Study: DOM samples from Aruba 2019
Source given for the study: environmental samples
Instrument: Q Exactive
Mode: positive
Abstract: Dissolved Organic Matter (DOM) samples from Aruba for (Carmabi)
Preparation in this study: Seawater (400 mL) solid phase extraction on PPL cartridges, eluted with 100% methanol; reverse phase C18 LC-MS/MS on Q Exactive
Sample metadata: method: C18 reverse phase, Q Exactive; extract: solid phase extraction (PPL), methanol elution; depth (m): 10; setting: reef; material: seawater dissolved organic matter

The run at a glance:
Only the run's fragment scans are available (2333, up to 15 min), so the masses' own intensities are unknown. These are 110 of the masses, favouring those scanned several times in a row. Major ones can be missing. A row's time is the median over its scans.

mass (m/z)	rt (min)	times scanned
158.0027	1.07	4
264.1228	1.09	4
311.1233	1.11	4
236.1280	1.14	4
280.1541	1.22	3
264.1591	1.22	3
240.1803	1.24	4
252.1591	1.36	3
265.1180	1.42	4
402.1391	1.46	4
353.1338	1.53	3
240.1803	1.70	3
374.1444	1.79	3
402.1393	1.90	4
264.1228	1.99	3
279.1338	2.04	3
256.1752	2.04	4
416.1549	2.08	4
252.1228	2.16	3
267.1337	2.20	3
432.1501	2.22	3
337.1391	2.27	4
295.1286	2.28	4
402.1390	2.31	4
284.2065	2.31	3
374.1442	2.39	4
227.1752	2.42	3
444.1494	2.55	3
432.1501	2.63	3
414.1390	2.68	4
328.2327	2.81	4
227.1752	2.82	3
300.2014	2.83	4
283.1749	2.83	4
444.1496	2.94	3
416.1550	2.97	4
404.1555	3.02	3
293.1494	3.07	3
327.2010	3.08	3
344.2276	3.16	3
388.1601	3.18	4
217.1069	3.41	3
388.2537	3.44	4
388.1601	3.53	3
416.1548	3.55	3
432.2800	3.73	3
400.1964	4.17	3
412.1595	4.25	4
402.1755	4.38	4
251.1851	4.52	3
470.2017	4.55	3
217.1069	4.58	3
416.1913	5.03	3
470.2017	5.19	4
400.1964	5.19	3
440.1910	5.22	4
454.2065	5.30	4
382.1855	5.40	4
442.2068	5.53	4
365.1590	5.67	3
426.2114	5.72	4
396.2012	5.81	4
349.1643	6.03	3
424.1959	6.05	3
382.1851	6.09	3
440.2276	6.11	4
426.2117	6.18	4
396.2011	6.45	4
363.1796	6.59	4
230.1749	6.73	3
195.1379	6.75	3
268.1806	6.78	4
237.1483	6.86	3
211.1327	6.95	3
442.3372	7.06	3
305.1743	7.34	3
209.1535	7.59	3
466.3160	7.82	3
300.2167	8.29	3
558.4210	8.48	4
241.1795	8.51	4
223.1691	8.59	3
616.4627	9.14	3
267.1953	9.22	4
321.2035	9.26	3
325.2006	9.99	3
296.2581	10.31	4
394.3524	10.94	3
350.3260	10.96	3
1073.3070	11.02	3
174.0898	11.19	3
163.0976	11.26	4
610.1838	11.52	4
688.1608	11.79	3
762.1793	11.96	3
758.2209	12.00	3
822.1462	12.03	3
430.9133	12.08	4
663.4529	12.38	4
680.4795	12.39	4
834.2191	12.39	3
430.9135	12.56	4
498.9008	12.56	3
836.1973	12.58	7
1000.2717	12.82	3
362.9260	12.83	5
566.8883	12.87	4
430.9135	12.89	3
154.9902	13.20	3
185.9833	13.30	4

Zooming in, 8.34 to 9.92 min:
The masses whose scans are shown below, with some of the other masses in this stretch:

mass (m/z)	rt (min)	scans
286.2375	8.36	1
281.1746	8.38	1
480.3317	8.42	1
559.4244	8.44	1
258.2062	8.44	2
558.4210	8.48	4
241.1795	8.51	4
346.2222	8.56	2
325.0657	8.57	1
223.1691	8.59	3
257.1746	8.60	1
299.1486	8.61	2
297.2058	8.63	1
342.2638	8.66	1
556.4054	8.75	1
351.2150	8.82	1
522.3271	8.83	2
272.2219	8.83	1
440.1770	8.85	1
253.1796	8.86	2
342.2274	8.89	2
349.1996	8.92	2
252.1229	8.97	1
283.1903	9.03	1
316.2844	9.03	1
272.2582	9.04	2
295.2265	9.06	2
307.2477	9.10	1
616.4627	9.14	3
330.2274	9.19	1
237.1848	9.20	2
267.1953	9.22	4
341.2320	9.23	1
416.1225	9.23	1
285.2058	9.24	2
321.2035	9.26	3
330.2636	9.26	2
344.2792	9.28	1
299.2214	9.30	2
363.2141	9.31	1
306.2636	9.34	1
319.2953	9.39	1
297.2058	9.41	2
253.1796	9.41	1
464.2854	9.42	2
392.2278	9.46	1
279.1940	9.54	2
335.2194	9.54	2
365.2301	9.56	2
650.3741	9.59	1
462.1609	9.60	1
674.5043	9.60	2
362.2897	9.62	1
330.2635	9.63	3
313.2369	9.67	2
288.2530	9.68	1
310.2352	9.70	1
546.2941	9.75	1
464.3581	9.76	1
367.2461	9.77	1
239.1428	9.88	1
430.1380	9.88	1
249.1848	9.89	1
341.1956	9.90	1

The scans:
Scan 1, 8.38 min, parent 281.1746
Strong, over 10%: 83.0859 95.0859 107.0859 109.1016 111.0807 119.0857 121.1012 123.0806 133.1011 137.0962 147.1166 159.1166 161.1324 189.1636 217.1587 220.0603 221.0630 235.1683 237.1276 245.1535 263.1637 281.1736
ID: The ion is C16H25O4+.
Peak formulas, by exact mass:
m/z 281.1736 precursor
m/z 263.1637 C16H23O3+ (H2O lost)
m/z 245.1535 C16H21O2+ (2 H2O lost)
m/z 217.1587 C15H21O+ (CH2O2 + H2O lost)
m/z 189.1636 C14H21+ (C2H4O4 lost)
m/z 161.1324 C12H17+ (C4H8O4 lost)
m/z 159.1166 C12H15+ (C4H10O4 lost)
m/z 147.1166 C11H15+ (C5H10O4 lost)
m/z 137.0962 C9H13O+ (C7H12O3 lost)
m/z 133.1011 C10H13+ (C6H12O4 lost)
m/z 123.0806 C8H11O+ (C8H14O3 lost)
m/z 121.1012 C9H13+ (C7H12O4 lost)
m/z 119.0857 C9H11+ (C7H14O4 lost)
m/z 111.0807 C7H11O+ (C9H14O3 lost)
m/z 109.1016 C8H13+ (C8H12O4 lost)
m/z 107.0859 C8H11+ (C8H14O4 lost)
m/z 95.0859 C7H11+ (C9H14O4 lost)
m/z 83.0859 C6H11+ (C10H14O4 lost)

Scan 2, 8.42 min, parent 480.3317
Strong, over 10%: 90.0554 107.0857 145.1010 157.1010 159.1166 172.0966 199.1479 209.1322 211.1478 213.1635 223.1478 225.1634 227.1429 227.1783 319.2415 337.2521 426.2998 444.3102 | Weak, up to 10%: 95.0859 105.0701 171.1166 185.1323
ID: The ion is C27H46NO6+. Class: Steroids and steroid derivatives.
Peak formulas, by exact mass:
m/z 227.1429 C16H19O+
m/z 225.1634 C17H21+
m/z 223.1478 C17H19+
m/z 213.1635 C16H21+
m/z 211.1478 C16H19+
m/z 209.1322 C16H17+
m/z 199.1479 C15H19+
m/z 185.1323 C14H17+
m/z 172.0966 C8H14NO3+
m/z 171.1166 C13H15+
m/z 159.1166 C12H15+
m/z 157.1010 C12H13+
m/z 145.1010 C11H13+
m/z 107.0857 C8H11+
m/z 105.0701 C8H9+
m/z 95.0859 C7H11+
m/z 90.0554 C3H8NO2+

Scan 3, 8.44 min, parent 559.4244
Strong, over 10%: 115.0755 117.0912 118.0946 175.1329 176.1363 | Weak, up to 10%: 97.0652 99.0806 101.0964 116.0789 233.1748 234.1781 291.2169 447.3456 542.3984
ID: Tentatively PPG (9), CC(O)COC(C)COC(C)COC(C)COC(C)COC(C)COC(C)COC(C)COC(C)CO (C27H56O10, [M+NH4]+). Class: Organooxygen compounds. What was isolated is the M+1 isotope of that ion.

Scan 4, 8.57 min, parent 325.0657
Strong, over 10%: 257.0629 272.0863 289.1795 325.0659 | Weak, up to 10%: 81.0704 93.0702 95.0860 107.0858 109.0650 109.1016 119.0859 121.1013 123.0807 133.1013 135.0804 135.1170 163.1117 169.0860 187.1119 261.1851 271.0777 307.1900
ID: Tentative composition C16H18ClO3S+.
Peak formulas, by exact mass:
m/z 325.0659 precursor
m/z 272.0863 C16H16O2S+•
m/z 257.0629 C15H13O2S+
m/z 187.1119 C13H15O+ (C3H3ClO2S lost)
m/z 169.0860 C9H13O3+ (C7H5ClS lost)
m/z 135.1170 C10H15+ (C6H3ClO3S lost)
m/z 135.0804 C9H11O+ (C7H7ClO2S lost)
m/z 133.1013 C10H13+ (C6H5ClO3S lost)
m/z 123.0807 C8H11O+
m/z 121.1013 C9H13+
m/z 119.0859 C9H11+
m/z 109.1016 C8H13+
m/z 109.0650 C7H9O+
m/z 107.0858 C8H11+
m/z 95.0860 C7H11+
m/z 93.0702 C7H9+
m/z 81.0704 C6H9+

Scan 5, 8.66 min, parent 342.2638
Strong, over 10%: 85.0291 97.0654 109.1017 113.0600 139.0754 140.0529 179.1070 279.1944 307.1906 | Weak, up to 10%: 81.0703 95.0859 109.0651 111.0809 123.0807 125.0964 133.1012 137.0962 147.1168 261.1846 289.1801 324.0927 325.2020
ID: Likely formula C19H32O4 ([M+NH4]+, ion C19H36NO4+).
Peak formulas, by exact mass:
m/z 261.1846 C17H25O2+
m/z 179.1070 C11H15O2+
m/z 147.1168 C11H15+
m/z 139.0754 C8H11O2+
m/z 137.0962 C9H13O+
m/z 133.1012 C10H13+
m/z 125.0964 C8H13O+
m/z 123.0807 C8H11O+
m/z 113.0600 C6H9O2+
m/z 111.0809 C7H11O+
m/z 109.1017 C8H13+
m/z 109.0651 C7H9O+
m/z 97.0654 C6H9O+
m/z 95.0859 C7H11+
m/z 85.0291 C4H5O2+
m/z 81.0703 C6H9+

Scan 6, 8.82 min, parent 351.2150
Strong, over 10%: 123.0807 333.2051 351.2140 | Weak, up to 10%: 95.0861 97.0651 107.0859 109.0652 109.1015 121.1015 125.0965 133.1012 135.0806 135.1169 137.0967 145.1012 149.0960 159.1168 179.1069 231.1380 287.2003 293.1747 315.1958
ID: Neutral losses: H2O to 333.2051, 2 H2O to 315.1958, CH2O2 + H2O to 287.2003. By mass alone: 159.1168 C12H15+, 149.0960 C10H13O+, 145.1012 C11H13+, 137.0967 C9H13O+, 135.1169 C10H15+, 135.0806 C9H11O+, 133.1012 C10H13+, 125.0965 C8H13O+, 123.0807 C8H11O+, 121.1015 C9H13+, 109.1015 C8H13+, 109.0652 C7H9O+, 107.0859 C8H11+, 97.0651 C6H9O+, 95.0861 C7H11+.

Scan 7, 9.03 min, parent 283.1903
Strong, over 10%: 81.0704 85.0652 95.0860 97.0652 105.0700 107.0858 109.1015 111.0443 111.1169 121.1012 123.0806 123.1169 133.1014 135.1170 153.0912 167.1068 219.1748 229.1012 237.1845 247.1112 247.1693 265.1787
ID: Likely formula C16H26O4 ([M+H]+, ion C16H27O4+).
Peak formulas, by exact mass:
m/z 247.1693 C16H23O2+ (2 H2O lost)
m/z 237.1845 C15H25O2+ (CH2O2 lost)
m/z 219.1748 C15H23O+ (CH2O2 + H2O lost)
m/z 167.1068 C10H15O2+ (C6H12O2 lost)
m/z 153.0912 C9H13O2+ (C7H14O2 lost)
m/z 135.1170 C10H15+ (C6H12O4 lost)
m/z 133.1014 C10H13+ (C6H14O4 lost)
m/z 123.1169 C9H15+ (C7H12O4 lost)
m/z 123.0806 C8H11O+ (C8H16O3 lost)
m/z 121.1012 C9H13+ (C7H14O4 lost)
m/z 111.1169 C8H15+ (C8H12O4 lost)
m/z 111.0443 C6H7O2+ (C10H20O2 lost)
m/z 109.1015 C8H13+ (C8H14O4 lost)
m/z 107.0858 C8H11+ (C8H16O4 lost)
m/z 105.0700 C8H9+ (C8H18O4 lost)
m/z 97.0652 C6H9O+ (C10H18O3 lost)
m/z 95.0860 C7H11+ (C9H16O4 lost)
m/z 85.0652 C5H9O+ (C11H18O3 lost)
m/z 81.0704 C6H9+

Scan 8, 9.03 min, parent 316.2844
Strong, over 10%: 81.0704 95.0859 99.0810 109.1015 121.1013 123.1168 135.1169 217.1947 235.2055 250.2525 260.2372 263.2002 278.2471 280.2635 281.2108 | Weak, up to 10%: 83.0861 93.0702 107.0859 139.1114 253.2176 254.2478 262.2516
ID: Likely formula C18H37NO3 ([M+H]+, ion C18H38NO3+).
Peak formulas, by exact mass:
m/z 280.2635 C18H34NO+ (2 H2O lost)
m/z 254.2478 C16H32NO+ (C2H6O2 lost)
m/z 253.2176 C16H29O2+
m/z 250.2525 C17H32N+
m/z 235.2055 C16H27O+
m/z 217.1947 C16H25+
m/z 139.1114 C9H15O+
m/z 135.1169 C10H15+
m/z 123.1168 C9H15+
m/z 121.1013 C9H13+
m/z 109.1015 C8H13+
m/z 107.0859 C8H11+
m/z 99.0810 C6H11O+
m/z 95.0859 C7H11+
m/z 93.0702 C7H9+
m/z 83.0861 C6H11+
m/z 81.0704 C6H9+

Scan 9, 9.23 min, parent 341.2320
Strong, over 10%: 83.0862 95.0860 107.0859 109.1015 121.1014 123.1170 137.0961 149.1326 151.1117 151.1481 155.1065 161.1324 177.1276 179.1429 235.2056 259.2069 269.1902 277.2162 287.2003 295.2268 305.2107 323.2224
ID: Likely formula C19H32O5 ([M+H]+, ion C19H33O5+).
Peak formulas, by exact mass:
m/z 323.2224 C19H31O4+ (H2O lost)
m/z 305.2107 C19H29O3+ (2 H2O lost)
m/z 295.2268 C18H31O3+ (CH2O2 lost)
m/z 287.2003 C19H27O2+ (3 H2O lost)
m/z 277.2162 C18H29O2+ (CH2O2 + H2O lost)
m/z 269.1902 C19H25O+
m/z 259.2069 C18H27O+
m/z 235.2056 C16H27O+ (C3H6O4 lost)
m/z 179.1429 C12H19O+ (C7H14O4 lost)
m/z 177.1276 C12H17O+ (C7H16O4 lost)
m/z 161.1324 C12H17+ (C7H16O5 lost)
m/z 155.1065 C9H15O2+ (C10H18O3 lost)
m/z 151.1481 C11H19+ (C8H14O5 lost)
m/z 151.1117 C10H15O+ (C9H18O4 lost)
m/z 149.1326 C11H17+ (C8H16O5 lost)
m/z 137.0961 C9H13O+
m/z 123.1170 C9H15+
m/z 121.1014 C9H13+
m/z 109.1015 C8H13+
m/z 107.0859 C8H11+
m/z 95.0860 C7H11+
m/z 83.0862 C6H11+

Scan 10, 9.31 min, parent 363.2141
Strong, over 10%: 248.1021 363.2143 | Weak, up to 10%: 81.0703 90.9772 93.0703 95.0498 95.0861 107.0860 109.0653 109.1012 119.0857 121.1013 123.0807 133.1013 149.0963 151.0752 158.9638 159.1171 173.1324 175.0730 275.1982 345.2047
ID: Appears at about the same time as scan 9, and together they fit one molecule, C19H32O5, as [M+H]+ there and [M+Na]+ here. That would make the ion C19H32NaO5+.
Peak formulas, by exact mass:
m/z 363.2143 precursor
m/z 345.2047 C19H30NaO4+ (H2O lost)
m/z 275.1982 C16H28NaO2+ (C3H4O3 lost)
m/z 248.1021 C12H17NaO4+•
m/z 175.0730 C9H12NaO2+ (C10H20O3 lost)
m/z 173.1324 C13H17+
m/z 159.1171 C12H15+
m/z 151.0752 C9H11O2+
m/z 149.0963 C10H13O+
m/z 133.1013 C10H13+
m/z 123.0807 C8H11O+
m/z 121.1013 C9H13+
m/z 119.0857 C9H11+
m/z 109.1012 C8H13+
m/z 109.0653 C7H9O+
m/z 107.0860 C8H11+
m/z 95.0861 C7H11+
m/z 95.0498 C6H7O+
m/z 93.0703 C7H9+
m/z 81.0703 C6H9+

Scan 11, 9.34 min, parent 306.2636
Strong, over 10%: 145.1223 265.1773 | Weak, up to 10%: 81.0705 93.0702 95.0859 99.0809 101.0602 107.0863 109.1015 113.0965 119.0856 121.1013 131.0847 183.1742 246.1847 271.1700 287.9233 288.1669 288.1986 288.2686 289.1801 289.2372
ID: Tentative composition C16H36NO4+.
Peak formulas, by exact mass:
m/z 289.2372 C16H33O4+ (NH3 lost)
m/z 145.1223 C8H17O2+ (C8H19NO2 lost)
m/z 121.1013 C9H13+
m/z 109.1015 C8H13+
m/z 107.0863 C8H11+
m/z 101.0602 C5H9O2+
m/z 95.0859 C7H11+
m/z 81.0705 C6H9+

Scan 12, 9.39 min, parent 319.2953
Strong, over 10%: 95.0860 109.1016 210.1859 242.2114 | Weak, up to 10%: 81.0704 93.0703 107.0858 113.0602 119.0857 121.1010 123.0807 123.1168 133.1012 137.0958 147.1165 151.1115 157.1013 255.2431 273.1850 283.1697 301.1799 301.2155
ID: By mass alone: 119.0857 C9H11+, 113.0602 C6H9O2+, 109.1016 C8H13+, 107.0858 C8H11+, 95.0860 C7H11+, 93.0703 C7H9+, 81.0704 C6H9+. Formula candidates: C17H39N2O3+ 0.19.

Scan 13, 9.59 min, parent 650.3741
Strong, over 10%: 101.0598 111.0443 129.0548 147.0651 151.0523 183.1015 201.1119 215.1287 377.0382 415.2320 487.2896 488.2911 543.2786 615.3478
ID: Likely formula C31H52O13 ([M+NH4]+, ion C31H56NO13+).
Peak formulas, by exact mass:
m/z 215.1287 C11H19O4+
m/z 201.1119 C10H17O4+
m/z 183.1015 C10H15O3+
m/z 147.0651 C6H11O4+
m/z 129.0548 C6H9O3+
m/z 111.0443 C6H7O2+
m/z 101.0598 C5H9O2+

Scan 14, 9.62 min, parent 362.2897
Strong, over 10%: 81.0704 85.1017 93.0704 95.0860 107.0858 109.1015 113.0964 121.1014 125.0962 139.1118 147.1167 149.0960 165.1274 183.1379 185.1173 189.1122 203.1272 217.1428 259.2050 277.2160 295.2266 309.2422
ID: A weak lead: FA 18:1;O3 methyl ester, C19H36O5, [M+NH4]+.
Peak formulas, by exact mass:
m/z 309.2422 C19H33O3+ (2 H2O + NH3 lost)
m/z 295.2266 C18H31O3+
m/z 277.2160 C18H29O2+
m/z 203.1272 C10H19O4+ (C9H21NO lost)
m/z 189.1122 C9H17O4+ (C10H23NO lost)
m/z 185.1173 C10H17O3+
m/z 183.1379 C11H19O2+
m/z 165.1274 C11H17O+
m/z 149.0960 C10H13O+
m/z 147.1167 C11H15+
m/z 139.1118 C9H15O+
m/z 125.0962 C8H13O+
m/z 121.1014 C9H13+
m/z 113.0964 C7H13O+
m/z 109.1015 C8H13+
m/z 107.0858 C8H11+
m/z 95.0860 C7H11+
m/z 93.0704 C7H9+
m/z 85.1017 C6H13+
m/z 81.0704 C6H9+

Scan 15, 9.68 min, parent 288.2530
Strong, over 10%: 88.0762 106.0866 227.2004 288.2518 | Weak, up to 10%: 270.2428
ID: Lauryl diethanolamide, CCCCCCCCCCCC(=O)N(CCO)CCO or a close isomer (C16H33NO3, [M+H]+). Class: Fatty Acyls.
Peak formulas, by exact mass:
m/z 288.2518 precursor
m/z 270.2428 C16H32NO2+ (H2O lost)
m/z 227.2004 C14H27O2+ (C2H7NO lost)
m/z 106.0866 C4H12NO2+ (C12H22O lost)
m/z 88.0762 C4H10NO+

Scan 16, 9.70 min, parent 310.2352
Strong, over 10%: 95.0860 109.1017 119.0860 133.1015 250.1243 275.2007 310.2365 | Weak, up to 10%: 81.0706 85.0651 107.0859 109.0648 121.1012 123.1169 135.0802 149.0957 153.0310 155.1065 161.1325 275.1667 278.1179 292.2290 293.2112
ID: Appears at about the same time as scan 15, and together they fit one molecule, C16H33NO3, as [M+H]+ there and [M+Na]+ here. The ion is then C16H33NNaO3+.
Peak formulas, by exact mass:
m/z 310.2365 precursor
m/z 161.1325 C12H17+
m/z 155.1065 C9H15O2+
m/z 149.0957 C10H13O+
m/z 135.0802 C9H11O+
m/z 133.1015 C10H13+
m/z 123.1169 C9H15+
m/z 121.1012 C9H13+
m/z 119.0860 C9H11+
m/z 109.1017 C8H13+
m/z 109.0648 C7H9O+
m/z 107.0859 C8H11+
m/z 95.0860 C7H11+
m/z 85.0651 C5H9O+
m/z 81.0706 C6H9+

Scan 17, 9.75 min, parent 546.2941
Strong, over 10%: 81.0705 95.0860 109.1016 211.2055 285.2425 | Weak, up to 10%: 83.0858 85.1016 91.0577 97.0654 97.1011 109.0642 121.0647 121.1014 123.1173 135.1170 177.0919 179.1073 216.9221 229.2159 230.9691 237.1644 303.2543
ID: A weak lead: SQMG 14:0, C23H44O11S, [M+NH4]+.
Peak formulas, by exact mass:
m/z 303.2543 C17H35O4+
m/z 285.2425 C17H33O3+
m/z 237.1644 C18H21+
m/z 229.2159 C14H29O2+
m/z 211.2055 C14H27O+
m/z 179.1073 C11H15O2+
m/z 177.0919 C11H13O2+
m/z 135.1170 C10H15+
m/z 123.1173 C9H15+
m/z 121.1014 C9H13+
m/z 121.0647 C8H9O+
m/z 109.1016 C8H13+
m/z 109.0642 C7H9O+
m/z 97.1011 C7H13+
m/z 97.0654 C6H9O+
m/z 95.0860 C7H11+
m/z 91.0577 C4H11S+
m/z 85.1016 C6H13+
m/z 83.0858 C6H11+
m/z 81.0705 C6H9+

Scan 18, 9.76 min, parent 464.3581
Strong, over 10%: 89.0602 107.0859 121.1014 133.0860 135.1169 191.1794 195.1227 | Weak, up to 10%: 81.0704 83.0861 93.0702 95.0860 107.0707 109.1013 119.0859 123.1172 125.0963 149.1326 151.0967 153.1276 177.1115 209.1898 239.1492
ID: Likely formula C24H46O7 ([M+NH4]+, ion C24H50NO7+).
Peak formulas, by exact mass:
m/z 209.1898 C14H25O+
m/z 195.1227 C8H19O5+
m/z 191.1794 C14H23+
m/z 153.1276 C10H17O+
m/z 149.1326 C11H17+
m/z 135.1169 C10H15+
m/z 125.0963 C8H13O+
m/z 121.1014 C9H13+
m/z 119.0859 C9H11+
m/z 109.1013 C8H13+
m/z 107.0859 C8H11+
m/z 107.0707 C4H11O3+
m/z 95.0860 C7H11+
m/z 93.0702 C7H9+
m/z 83.0861 C6H11+
m/z 81.0704 C6H9+

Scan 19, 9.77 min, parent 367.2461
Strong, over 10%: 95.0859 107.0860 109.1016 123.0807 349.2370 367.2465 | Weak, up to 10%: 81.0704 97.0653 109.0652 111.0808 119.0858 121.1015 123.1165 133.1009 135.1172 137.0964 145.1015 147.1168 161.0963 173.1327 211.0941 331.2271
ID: Likely formula C21H34O5 ([M+H]+, ion C21H35O5+).
Peak formulas, by exact mass:
m/z 367.2465 precursor
m/z 331.2271 C21H31O3+ (2 H2O lost)
m/z 173.1327 C13H17+ (C8H18O5 lost)
m/z 161.0963 C11H13O+
m/z 147.1168 C11H15+
m/z 145.1015 C11H13+
m/z 137.0964 C9H13O+
m/z 135.1172 C10H15+
m/z 133.1009 C10H13+
m/z 123.1165 C9H15+
m/z 123.0807 C8H11O+
m/z 121.1015 C9H13+
m/z 119.0858 C9H11+
m/z 111.0808 C7H11O+
m/z 109.1016 C8H13+
m/z 109.0652 C7H9O+
m/z 107.0860 C8H11+
m/z 97.0653 C6H9O+
m/z 95.0859 C7H11+
m/z 81.0704 C6H9+

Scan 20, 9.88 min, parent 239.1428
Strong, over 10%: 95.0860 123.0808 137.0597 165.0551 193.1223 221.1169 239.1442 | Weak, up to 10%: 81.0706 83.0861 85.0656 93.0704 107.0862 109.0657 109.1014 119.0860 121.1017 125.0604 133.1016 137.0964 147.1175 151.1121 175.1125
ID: Tentative composition C17H19O+. The call may need more than this one scan. Some main peaks are unassigned, so the spectrum may be mixed.

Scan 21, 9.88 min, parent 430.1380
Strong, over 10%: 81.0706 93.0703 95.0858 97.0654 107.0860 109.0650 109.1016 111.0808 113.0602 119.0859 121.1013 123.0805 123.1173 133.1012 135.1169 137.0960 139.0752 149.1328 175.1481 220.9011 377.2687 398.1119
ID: Neutral losses: CH4O to 398.1119. By mass alone: 149.1328 C11H17+, 137.0960 C9H13O+, 135.1169 C10H15+, 133.1012 C10H13+, 123.1173 C9H15+, 123.0805 C8H11O+, 121.1013 C9H13+, 119.0859 C9H11+, 113.0602 C6H9O2+, 111.0808 C7H11O+, 109.1016 C8H13+, 109.0650 C7H9O+, 107.0860 C8H11+, 97.0654 C6H9O+, 95.0858 C7H11+, 93.0703 C7H9+.

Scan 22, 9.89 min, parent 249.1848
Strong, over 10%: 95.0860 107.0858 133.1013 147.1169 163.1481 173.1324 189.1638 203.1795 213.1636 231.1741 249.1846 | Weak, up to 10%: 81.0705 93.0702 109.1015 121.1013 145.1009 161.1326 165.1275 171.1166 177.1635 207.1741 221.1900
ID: The ion is C16H25O2+.
Peak formulas, by exact mass:
m/z 249.1846 precursor
m/z 231.1741 C16H23O+ (H2O lost)
m/z 221.1900 C15H25O+ (CO lost)
m/z 213.1636 C16H21+ (2 H2O lost)
m/z 207.1741 C14H23O+ (C2H2O lost)
m/z 203.1795 C15H23+ (CH2O2 lost)
m/z 189.1638 C14H21+ (C2H4O2 lost)
m/z 177.1635 C13H21+ (C3H4O2 lost)
m/z 173.1324 C13H17+ (C3H8O2 lost)
m/z 171.1166 C13H15+
m/z 165.1275 C11H17O+ (C5H8O lost)
m/z 163.1481 C12H19+ (C4H6O2 lost)
m/z 161.1326 C12H17+ (C4H8O2 lost)
m/z 147.1169 C11H15+ (C5H10O2 lost)
m/z 145.1009 C11H13+ (C5H12O2 lost)
m/z 133.1013 C10H13+ (C6H12O2 lost)
m/z 121.1013 C9H13+ (C7H12O2 lost)
m/z 109.1015 C8H13+ (C8H12O2 lost)
m/z 107.0858 C8H11+ (C8H14O2 lost)
m/z 95.0860 C7H11+ (C9H14O2 lost)
m/z 93.0702 C7H9+ (C9H16O2 lost)
m/z 81.0705 C6H9+ (C10H16O2 lost)

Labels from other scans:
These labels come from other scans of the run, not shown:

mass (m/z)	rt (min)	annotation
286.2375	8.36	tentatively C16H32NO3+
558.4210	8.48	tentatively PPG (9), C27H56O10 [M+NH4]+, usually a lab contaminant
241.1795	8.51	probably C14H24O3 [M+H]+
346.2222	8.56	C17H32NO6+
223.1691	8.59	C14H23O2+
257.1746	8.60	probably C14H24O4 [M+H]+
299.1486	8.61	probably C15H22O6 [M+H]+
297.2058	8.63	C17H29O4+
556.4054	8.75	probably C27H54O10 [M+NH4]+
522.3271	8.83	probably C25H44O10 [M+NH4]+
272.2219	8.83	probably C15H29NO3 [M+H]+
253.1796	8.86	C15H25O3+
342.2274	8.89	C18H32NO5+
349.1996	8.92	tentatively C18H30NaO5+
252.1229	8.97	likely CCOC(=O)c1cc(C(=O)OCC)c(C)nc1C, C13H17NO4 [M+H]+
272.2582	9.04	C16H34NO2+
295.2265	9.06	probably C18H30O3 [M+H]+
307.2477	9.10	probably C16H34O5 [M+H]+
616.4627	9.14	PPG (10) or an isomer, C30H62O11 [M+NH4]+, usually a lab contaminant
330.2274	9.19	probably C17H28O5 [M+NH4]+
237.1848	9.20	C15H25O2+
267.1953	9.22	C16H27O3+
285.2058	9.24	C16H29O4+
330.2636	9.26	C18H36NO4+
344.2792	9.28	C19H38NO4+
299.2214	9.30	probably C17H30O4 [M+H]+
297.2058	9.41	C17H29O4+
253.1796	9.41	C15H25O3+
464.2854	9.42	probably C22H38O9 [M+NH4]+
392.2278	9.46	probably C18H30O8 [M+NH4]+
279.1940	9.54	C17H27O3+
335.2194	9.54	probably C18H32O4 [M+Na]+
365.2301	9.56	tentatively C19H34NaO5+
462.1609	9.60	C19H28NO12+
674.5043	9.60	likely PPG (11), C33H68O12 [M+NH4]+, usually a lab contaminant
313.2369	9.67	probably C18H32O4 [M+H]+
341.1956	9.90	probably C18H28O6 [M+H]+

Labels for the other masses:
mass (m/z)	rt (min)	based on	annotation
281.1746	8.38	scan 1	C16H25O4+
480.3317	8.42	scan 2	C27H46NO6+
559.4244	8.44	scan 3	perhaps an isotope peak of C27H60NO10+
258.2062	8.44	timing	probably [M+NH4]+ of the molecule that gives 241.1795 (C14H24O3)
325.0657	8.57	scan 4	tentatively C16H18ClO3S+
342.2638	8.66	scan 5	probably C19H32O4 [M+NH4]+
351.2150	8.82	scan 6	unlabelled
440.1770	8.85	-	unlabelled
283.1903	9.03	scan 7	probably C16H26O4 [M+H]+
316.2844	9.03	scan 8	probably C18H37NO3 [M+H]+
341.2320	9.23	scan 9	probably C19H32O5 [M+H]+
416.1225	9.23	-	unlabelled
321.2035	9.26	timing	probably [M+Na]+ of the molecule that gives 299.2214 (C17H30O4)
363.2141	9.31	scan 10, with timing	probably [M+Na]+ of the molecule that gives 341.2320 (C19H32O5)
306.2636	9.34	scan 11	tentatively C16H36NO4+
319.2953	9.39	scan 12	unlabelled
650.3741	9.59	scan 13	probably C31H52O13 [M+NH4]+
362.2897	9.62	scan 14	tentatively FA 18:1;O3 methyl ester, C19H36O5 [M+NH4]+
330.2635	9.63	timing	probably [M+NH4]+ of the molecule that gives 313.2369 (C18H32O4)
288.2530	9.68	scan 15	Lauryl diethanolamide or an isomer, C16H33NO3 [M+H]+, usually a lab contaminant
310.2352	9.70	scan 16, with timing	probably [M+Na]+ of the molecule that gives 288.2530 (Lauryl diethanolamide or an isomer), usually a lab contaminant
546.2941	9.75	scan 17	tentatively SQMG 14:0, C23H44O11S [M+NH4]+
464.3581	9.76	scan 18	probably C24H46O7 [M+NH4]+, in a PEG-type series, so probably a contaminant
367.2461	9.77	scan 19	probably C21H34O5 [M+H]+
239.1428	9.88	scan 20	tentatively C17H19O+ (the spectrum may be mixed)
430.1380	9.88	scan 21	unlabelled
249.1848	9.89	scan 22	C16H25O2+

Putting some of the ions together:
- At 8.51 min, 2 masses probably come from one molecule, C14H24O3: 241.1795 [M+H]+ and 258.2062 [M+NH4]+.
- At 9.23 min, 2 masses probably come from one molecule, C19H32O5: 341.2320 [M+H]+ and 363.2141 [M+Na]+.
- At 9.30 min, 2 masses probably come from one molecule, C17H30O4: 299.2214 [M+H]+ and 321.2035 [M+Na]+.
- At 9.67 min, 2 masses probably come from one molecule, C18H32O4: 313.2369 [M+H]+ and 330.2635 [M+NH4]+.
- At 9.68 min, 2 masses probably come from one molecule, Lauryl diethanolamide or an isomer (C16H33NO3), usually a lab contaminant: 288.2530 [M+H]+ and 310.2352 [M+Na]+.